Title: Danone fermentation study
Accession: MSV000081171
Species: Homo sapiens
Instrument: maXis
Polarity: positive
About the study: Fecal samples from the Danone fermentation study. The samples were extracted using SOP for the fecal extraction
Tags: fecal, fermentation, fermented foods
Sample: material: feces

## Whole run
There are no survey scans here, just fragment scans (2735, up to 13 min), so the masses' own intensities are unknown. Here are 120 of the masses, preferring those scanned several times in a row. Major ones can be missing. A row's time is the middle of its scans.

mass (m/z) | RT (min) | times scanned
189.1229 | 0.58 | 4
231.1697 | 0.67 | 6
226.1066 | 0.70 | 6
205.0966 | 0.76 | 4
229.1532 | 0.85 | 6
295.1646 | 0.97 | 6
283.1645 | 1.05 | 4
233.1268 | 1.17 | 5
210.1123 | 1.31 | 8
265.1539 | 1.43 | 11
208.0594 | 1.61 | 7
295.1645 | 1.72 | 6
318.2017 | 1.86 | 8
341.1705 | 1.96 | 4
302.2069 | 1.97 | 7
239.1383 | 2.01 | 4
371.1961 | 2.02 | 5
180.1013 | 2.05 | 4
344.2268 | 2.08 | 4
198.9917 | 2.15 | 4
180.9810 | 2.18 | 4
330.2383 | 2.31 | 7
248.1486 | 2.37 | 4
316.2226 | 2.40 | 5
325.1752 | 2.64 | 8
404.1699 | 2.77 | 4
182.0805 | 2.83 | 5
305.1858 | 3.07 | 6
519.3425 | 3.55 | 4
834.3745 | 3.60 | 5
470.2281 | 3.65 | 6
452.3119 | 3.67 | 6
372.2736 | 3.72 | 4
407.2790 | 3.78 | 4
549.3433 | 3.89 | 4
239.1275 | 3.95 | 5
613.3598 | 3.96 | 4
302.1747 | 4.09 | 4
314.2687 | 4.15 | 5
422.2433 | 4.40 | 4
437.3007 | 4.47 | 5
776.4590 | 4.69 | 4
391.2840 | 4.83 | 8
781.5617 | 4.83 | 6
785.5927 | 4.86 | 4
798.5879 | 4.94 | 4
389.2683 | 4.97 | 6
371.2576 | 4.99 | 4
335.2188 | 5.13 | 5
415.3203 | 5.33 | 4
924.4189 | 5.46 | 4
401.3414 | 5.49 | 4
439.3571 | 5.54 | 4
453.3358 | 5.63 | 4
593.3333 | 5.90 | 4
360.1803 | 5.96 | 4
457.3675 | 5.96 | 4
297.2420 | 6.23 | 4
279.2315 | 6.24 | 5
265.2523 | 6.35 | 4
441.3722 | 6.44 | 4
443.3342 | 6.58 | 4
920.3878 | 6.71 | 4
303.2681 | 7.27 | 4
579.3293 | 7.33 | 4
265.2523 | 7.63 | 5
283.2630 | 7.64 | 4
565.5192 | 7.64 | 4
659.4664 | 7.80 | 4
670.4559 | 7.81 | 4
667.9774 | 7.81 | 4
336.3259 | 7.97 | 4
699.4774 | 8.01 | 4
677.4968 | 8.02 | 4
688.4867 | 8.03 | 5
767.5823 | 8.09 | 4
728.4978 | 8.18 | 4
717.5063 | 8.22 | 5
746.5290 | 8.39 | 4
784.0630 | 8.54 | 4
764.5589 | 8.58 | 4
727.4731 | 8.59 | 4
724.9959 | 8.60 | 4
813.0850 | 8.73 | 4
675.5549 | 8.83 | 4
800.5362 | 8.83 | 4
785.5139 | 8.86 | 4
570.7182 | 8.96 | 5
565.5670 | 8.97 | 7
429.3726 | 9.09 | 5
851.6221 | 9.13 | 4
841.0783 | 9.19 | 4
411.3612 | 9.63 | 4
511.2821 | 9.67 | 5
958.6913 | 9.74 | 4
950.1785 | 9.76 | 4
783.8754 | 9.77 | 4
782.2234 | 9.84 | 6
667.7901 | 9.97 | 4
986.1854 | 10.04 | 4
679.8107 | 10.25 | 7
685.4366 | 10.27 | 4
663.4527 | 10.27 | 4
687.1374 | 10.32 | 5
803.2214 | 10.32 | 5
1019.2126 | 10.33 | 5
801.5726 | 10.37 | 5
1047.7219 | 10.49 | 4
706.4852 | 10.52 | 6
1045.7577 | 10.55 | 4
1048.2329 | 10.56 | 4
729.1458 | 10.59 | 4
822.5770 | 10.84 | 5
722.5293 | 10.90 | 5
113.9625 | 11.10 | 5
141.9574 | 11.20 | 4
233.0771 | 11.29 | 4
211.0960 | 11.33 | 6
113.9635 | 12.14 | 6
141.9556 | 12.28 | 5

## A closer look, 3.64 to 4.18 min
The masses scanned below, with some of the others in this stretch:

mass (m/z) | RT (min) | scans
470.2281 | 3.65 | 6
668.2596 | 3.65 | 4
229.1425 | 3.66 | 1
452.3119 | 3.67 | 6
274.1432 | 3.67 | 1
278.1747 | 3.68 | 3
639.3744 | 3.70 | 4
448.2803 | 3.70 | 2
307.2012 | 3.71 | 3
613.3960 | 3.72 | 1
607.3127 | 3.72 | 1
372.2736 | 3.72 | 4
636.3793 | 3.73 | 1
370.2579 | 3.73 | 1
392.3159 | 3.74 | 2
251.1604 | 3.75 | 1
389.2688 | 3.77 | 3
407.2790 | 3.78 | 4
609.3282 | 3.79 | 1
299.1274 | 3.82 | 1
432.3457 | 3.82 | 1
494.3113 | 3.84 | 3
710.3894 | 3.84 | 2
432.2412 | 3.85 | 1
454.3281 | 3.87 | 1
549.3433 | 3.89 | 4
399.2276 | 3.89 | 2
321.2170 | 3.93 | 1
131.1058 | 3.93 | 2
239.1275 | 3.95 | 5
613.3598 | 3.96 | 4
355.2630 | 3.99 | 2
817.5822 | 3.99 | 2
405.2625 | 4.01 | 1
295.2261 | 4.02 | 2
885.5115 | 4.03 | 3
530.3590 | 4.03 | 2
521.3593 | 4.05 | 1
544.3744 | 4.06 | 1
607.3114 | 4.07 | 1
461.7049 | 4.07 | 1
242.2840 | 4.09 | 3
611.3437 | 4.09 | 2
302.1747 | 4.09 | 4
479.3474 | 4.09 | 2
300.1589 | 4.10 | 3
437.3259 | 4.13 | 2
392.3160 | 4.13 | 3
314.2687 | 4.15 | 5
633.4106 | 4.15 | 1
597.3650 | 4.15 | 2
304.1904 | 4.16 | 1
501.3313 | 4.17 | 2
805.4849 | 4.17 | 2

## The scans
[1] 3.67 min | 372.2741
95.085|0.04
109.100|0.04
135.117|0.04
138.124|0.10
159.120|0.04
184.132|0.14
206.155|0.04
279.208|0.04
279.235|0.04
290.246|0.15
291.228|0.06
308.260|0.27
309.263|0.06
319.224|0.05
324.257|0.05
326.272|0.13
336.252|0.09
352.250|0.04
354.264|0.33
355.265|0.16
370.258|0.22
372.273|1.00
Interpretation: Composition C20H38NO5+; not identified further.

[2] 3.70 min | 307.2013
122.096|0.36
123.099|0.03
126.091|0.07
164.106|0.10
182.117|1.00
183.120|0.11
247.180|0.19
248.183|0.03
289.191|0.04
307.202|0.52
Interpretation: Best ion formula, uncertain: C17H27N2O3+.
Fragment ions: 122.096 C8H12N+; 126.091 C7H12NO+; 164.106 C10H14NO+; 182.117 C10H16NO2+; 247.180 C15H23N2O+ (loss of C2H4O2); 307.202 C17H27N2O3+ (precursor)

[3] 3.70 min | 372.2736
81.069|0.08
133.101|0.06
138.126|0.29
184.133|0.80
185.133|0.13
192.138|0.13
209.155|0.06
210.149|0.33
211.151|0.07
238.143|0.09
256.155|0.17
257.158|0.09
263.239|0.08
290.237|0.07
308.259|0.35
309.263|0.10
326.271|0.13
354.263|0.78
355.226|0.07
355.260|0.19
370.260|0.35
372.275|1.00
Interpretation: Best ion formula, uncertain: C20H38NO5+.
Fragment ions: 81.069 C6H9+; 133.101 C10H13+; 138.126 C9H16N+; 184.133 C10H18NO2+; 192.138 C12H18NO+; 210.149 C12H20NO2+; 354.263 C20H36NO4+ (loss of H2O); 372.275 C20H38NO5+ (precursor)

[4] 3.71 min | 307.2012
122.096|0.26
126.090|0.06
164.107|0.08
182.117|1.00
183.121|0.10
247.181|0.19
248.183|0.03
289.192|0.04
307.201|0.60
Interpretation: Best ion formula, uncertain: C17H27N2O3+.
Fragment ions: 122.096 C8H12N+; 126.090 C7H12NO+; 164.107 C10H14NO+; 182.117 C10H16NO2+; 307.201 C17H27N2O3+ (precursor)

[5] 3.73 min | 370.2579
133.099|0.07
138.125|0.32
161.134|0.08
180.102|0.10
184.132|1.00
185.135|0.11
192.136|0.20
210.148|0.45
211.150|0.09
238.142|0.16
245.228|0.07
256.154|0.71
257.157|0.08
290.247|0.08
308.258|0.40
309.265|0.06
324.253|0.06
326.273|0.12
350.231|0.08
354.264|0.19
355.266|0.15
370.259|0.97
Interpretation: Best ion formula, uncertain: C20H36NO5+.

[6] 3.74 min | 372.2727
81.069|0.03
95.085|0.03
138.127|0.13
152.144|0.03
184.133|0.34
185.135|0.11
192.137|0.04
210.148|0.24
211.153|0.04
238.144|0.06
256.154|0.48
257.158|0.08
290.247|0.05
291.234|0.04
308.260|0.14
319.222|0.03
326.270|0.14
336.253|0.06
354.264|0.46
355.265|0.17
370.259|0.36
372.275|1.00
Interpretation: Best ion formula, uncertain: C20H38NO5+.

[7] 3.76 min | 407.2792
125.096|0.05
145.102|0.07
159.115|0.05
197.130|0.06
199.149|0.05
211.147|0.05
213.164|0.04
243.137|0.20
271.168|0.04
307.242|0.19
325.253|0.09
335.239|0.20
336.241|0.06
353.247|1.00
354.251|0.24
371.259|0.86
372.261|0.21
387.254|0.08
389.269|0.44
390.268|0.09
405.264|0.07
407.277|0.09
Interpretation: Composition C24H39O5+; not identified further. This scan alone may not settle the call.

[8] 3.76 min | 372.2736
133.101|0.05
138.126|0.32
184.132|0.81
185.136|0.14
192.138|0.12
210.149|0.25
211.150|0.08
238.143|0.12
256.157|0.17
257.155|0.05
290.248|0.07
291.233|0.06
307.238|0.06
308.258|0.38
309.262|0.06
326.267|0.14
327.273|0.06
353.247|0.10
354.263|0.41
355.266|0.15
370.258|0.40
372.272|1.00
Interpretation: Best ion formula, uncertain: C20H38NO5+.
Fragment ions: 133.101 C10H13+; 184.132 C10H18NO2+; 192.138 C12H18NO+; 308.258 C19H34NO2+ (loss of CH2O2 + H2O); 326.267 C19H36NO3+ (loss of CH2O2); 354.263 C20H36NO4+ (loss of H2O); 372.272 C20H38NO5+ (precursor)

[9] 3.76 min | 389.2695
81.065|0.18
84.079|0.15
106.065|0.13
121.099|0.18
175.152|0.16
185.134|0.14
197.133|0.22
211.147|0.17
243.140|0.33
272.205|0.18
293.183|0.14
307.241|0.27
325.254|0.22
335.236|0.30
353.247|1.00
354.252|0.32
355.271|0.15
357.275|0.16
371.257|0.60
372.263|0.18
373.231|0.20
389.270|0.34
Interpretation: Best ion formula, uncertain: C24H37O4+.

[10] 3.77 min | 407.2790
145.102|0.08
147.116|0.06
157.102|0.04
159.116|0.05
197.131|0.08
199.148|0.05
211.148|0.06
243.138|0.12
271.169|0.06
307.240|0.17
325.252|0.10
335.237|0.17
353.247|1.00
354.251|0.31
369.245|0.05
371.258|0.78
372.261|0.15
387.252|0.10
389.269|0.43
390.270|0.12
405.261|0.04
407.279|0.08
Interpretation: Tentatively 3-alpha-7-beta-12-keto, CC(CCC(=O)O)C1CCC2C3C(O)CC4CC(O)CCC4(C)C3CC(=O)C12C (C24H38O5, [M+H]+).

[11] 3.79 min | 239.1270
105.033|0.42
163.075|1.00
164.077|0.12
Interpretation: Likely formula C13H18O4 ([M+H]+, ion C13H19O4+).
Fragment ions: 105.033 C7H5O+; 163.075 C10H11O2+ (loss of C3H8O2)

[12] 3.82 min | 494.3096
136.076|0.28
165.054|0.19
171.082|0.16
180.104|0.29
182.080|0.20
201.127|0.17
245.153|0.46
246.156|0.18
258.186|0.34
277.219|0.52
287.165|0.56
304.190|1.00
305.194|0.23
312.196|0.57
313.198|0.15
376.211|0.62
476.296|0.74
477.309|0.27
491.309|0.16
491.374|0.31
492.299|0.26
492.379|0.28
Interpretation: Best ion formula, uncertain: C27H44NO7+.

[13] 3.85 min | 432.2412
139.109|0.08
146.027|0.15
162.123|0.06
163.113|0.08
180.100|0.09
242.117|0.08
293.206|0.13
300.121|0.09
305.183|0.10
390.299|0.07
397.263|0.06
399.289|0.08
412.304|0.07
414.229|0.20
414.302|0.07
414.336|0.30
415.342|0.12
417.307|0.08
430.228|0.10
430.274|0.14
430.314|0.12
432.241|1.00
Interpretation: Neutral losses: H2O to 414.229. Low-mass fragments fit 162.123 C6H16N3O2+.

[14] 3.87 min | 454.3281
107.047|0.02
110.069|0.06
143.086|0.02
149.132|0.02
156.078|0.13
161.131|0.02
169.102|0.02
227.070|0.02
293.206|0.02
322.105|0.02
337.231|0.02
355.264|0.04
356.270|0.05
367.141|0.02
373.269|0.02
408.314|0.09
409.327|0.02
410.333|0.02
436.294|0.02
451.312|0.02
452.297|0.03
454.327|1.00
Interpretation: Composition C27H45NNaO3+; not identified further. Another ion of the same compound would help confirm this.

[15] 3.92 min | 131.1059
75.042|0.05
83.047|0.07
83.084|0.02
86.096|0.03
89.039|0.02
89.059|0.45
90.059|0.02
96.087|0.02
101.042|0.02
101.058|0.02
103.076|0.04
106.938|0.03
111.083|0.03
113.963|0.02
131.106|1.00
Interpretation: Neutral losses: C3H6 to 89.059, C4H8 to 75.042. Low-mass fragments fit 89.059 C4H9O2+, 86.096 C5H12N+. Often a marker: 89.059 (polyethylene glycol unit); isomers are possible.

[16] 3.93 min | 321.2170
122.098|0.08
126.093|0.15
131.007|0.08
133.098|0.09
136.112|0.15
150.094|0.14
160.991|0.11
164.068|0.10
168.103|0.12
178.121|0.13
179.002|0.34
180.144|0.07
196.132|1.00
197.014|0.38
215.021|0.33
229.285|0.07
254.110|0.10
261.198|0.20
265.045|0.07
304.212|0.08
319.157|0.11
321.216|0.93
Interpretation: Likely formula C18H28N2O3 ([M+H]+, ion C18H29N2O3+).

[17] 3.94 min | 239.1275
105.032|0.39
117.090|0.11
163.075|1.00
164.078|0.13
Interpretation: Likely formula C13H18O4 ([M+H]+, ion C13H19O4+).
Fragment ions: 105.032 C7H5O+; 117.090 C6H13O2+; 163.075 C10H11O2+ (loss of C3H8O2)

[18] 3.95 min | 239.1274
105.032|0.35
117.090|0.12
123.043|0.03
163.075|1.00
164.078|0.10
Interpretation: Likely formula C13H18O4 ([M+H]+, ion C13H19O4+).
Fragment ions: 105.032 C7H5O+; 117.090 C6H13O2+; 163.075 C10H11O2+ (loss of C3H8O2)

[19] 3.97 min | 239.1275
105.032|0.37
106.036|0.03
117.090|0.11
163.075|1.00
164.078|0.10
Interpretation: Likely formula C13H18O4 ([M+H]+, ion C13H19O4+). Class: Benzene and substituted derivatives.
Fragment ions: 105.032 C7H5O+; 117.090 C6H13O2+; 163.075 C10H11O2+ (loss of C3H8O2)

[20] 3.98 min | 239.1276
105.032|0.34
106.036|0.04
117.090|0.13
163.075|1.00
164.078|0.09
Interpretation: Likely formula C13H18O4 ([M+H]+, ion C13H19O4+). Class: Benzene and substituted derivatives.
Fragment ions: 105.032 C7H5O+; 117.090 C6H13O2+; 163.075 C10H11O2+ (loss of C3H8O2)

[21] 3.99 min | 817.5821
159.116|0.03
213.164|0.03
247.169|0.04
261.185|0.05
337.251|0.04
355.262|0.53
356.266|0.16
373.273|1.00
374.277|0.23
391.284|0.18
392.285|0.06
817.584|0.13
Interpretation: Composition C48H81O10+; not identified further.
Fragment ions: 337.251 C24H33O+; 355.262 C24H35O2+; 373.273 C24H37O3+; 817.584 C48H81O10+ (precursor)

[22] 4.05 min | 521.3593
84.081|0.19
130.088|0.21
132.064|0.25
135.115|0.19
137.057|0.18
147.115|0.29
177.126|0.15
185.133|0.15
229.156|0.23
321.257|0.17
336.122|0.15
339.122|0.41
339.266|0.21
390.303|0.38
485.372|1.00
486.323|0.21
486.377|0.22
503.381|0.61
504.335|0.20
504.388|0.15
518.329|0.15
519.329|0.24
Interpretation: No annotation.

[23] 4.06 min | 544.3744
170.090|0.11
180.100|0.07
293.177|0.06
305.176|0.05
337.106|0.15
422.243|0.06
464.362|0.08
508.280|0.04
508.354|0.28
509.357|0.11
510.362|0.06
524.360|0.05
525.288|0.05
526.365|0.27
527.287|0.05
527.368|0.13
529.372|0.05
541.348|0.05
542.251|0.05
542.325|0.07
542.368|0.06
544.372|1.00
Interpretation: Best ion formula, uncertain: C31H50N3O5+. This scan alone may not settle the call.

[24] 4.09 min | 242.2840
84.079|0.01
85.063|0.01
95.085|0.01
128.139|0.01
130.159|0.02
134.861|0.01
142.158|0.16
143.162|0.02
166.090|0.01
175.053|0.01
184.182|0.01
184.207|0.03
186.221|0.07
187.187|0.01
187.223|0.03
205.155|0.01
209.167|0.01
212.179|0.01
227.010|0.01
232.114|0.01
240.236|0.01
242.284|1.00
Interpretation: Composition C16H36N+; not identified further.
Fragment ions: 130.159 C8H20N+; 142.158 C9H20N+; 186.221 C12H28N+ (loss of C4H8); 242.284 C16H36N+ (precursor)

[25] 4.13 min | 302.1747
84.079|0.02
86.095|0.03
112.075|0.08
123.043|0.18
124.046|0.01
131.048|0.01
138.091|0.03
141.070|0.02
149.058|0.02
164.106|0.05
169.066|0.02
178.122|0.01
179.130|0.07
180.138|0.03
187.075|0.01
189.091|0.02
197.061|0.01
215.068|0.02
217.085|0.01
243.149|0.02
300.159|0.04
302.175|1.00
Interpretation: Likely formula C18H23NO3 ([M+H]+, ion C18H24NO3+).
Chance of each structure for C18H23NO3 [M+H]+: O=C(C=CC=CCCc1ccc(O)c(O)c1)N1CCCCC1 (in silico): 0.20; not listed: 0.80
Fragment ions: 112.075 C6H10NO+; 123.043 C7H7O2+; 131.048 C9H7O+; 138.091 C8H12NO+; 141.070 C11H9+; 149.058 C9H9O2+; 164.106 C10H14NO+; 178.122 C11H16NO+; 179.130 C11H17NO+•; 180.138 C11H18NO+; 187.075 C12H11O2+; 189.091 C12H13O2+; 217.085 C13H13O3+ (loss of C5H11N); 302.175 C18H24NO3+ (precursor)

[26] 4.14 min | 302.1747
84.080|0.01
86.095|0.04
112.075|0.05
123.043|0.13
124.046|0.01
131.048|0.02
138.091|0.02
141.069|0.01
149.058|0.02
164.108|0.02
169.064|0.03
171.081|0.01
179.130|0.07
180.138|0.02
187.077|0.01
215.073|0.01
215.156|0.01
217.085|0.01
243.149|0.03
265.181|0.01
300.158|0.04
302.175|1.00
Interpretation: Likely formula C18H23NO3 ([M+H]+, ion C18H24NO3+).
Chance of each structure for C18H23NO3 [M+H]+: O=C(C=CC=CCCc1ccc(O)c(O)c1)N1CCCCC1 (in silico): 0.13; not listed: 0.87
Fragment ions: 84.080 C5H10N+; 112.075 C6H10NO+; 123.043 C7H7O2+; 131.048 C9H7O+; 138.091 C8H12NO+; 141.069 C11H9+; 169.064 C12H9O+; 179.130 C11H17NO+•; 217.085 C13H13O3+ (loss of C5H11N); 302.175 C18H24NO3+ (precursor)

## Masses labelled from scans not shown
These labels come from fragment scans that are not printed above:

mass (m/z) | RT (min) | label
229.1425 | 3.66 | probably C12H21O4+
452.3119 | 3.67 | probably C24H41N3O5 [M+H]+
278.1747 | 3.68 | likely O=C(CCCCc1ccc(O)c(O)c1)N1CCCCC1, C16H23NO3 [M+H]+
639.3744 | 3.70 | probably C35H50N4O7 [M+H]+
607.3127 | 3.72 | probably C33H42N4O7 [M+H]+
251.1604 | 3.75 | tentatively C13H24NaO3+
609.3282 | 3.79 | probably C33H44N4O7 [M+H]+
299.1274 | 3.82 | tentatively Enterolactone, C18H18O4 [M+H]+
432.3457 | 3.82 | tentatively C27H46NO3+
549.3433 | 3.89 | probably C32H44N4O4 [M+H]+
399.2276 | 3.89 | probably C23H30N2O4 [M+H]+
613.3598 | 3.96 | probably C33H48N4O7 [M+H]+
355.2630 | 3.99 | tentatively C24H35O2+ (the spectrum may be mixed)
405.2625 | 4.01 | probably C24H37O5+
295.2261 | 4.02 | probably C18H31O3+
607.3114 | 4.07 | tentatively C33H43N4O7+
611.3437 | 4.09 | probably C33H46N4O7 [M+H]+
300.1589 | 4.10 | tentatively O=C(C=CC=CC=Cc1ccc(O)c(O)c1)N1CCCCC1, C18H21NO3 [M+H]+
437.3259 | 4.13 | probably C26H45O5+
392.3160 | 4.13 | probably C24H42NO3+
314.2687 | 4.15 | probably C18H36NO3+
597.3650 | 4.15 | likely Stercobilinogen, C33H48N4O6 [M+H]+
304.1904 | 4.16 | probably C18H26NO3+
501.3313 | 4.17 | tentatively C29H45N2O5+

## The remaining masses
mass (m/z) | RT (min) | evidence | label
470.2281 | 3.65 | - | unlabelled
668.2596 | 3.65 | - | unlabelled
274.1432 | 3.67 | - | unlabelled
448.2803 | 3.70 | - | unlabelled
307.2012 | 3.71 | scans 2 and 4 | tentatively C17H27N2O3+
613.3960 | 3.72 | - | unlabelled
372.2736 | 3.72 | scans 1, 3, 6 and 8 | probably C20H38NO5+
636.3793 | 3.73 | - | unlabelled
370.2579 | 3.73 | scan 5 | tentatively C20H36NO5+
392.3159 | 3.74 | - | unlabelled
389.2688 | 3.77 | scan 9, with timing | probably [M+H-H2O]+ of the molecule that gives 407.2790 (tentatively 3-alpha-7-beta-12-keto)
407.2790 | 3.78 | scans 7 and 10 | tentatively 3-alpha-7-beta-12-keto, C24H38O5 [M+H]+
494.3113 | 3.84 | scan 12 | tentatively C27H44NO7+
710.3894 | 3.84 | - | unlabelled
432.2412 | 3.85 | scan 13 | unlabelled
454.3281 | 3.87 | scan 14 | probably C27H45NNaO3+
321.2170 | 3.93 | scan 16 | probably C18H28N2O3 [M+H]+
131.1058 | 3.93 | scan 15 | unlabelled
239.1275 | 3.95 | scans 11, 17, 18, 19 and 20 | probably C13H18O4 [M+H]+
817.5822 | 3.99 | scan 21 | C48H81O10+
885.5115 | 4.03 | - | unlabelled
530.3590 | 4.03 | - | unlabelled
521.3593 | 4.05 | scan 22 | unlabelled
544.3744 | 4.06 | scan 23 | tentatively C31H50N3O5+
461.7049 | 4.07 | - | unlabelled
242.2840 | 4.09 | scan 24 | C16H36N+
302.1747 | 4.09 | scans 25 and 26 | probably C18H23NO3 [M+H]+
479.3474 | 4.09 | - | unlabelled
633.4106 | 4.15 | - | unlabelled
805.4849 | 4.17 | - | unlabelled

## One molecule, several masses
- At 3.78 min, 2 masses probably come from one molecule, tentatively 3-alpha-7-beta-12-keto (C24H38O5): 407.2790 [M+H]+ and 389.2688 [M+H-H2O]+.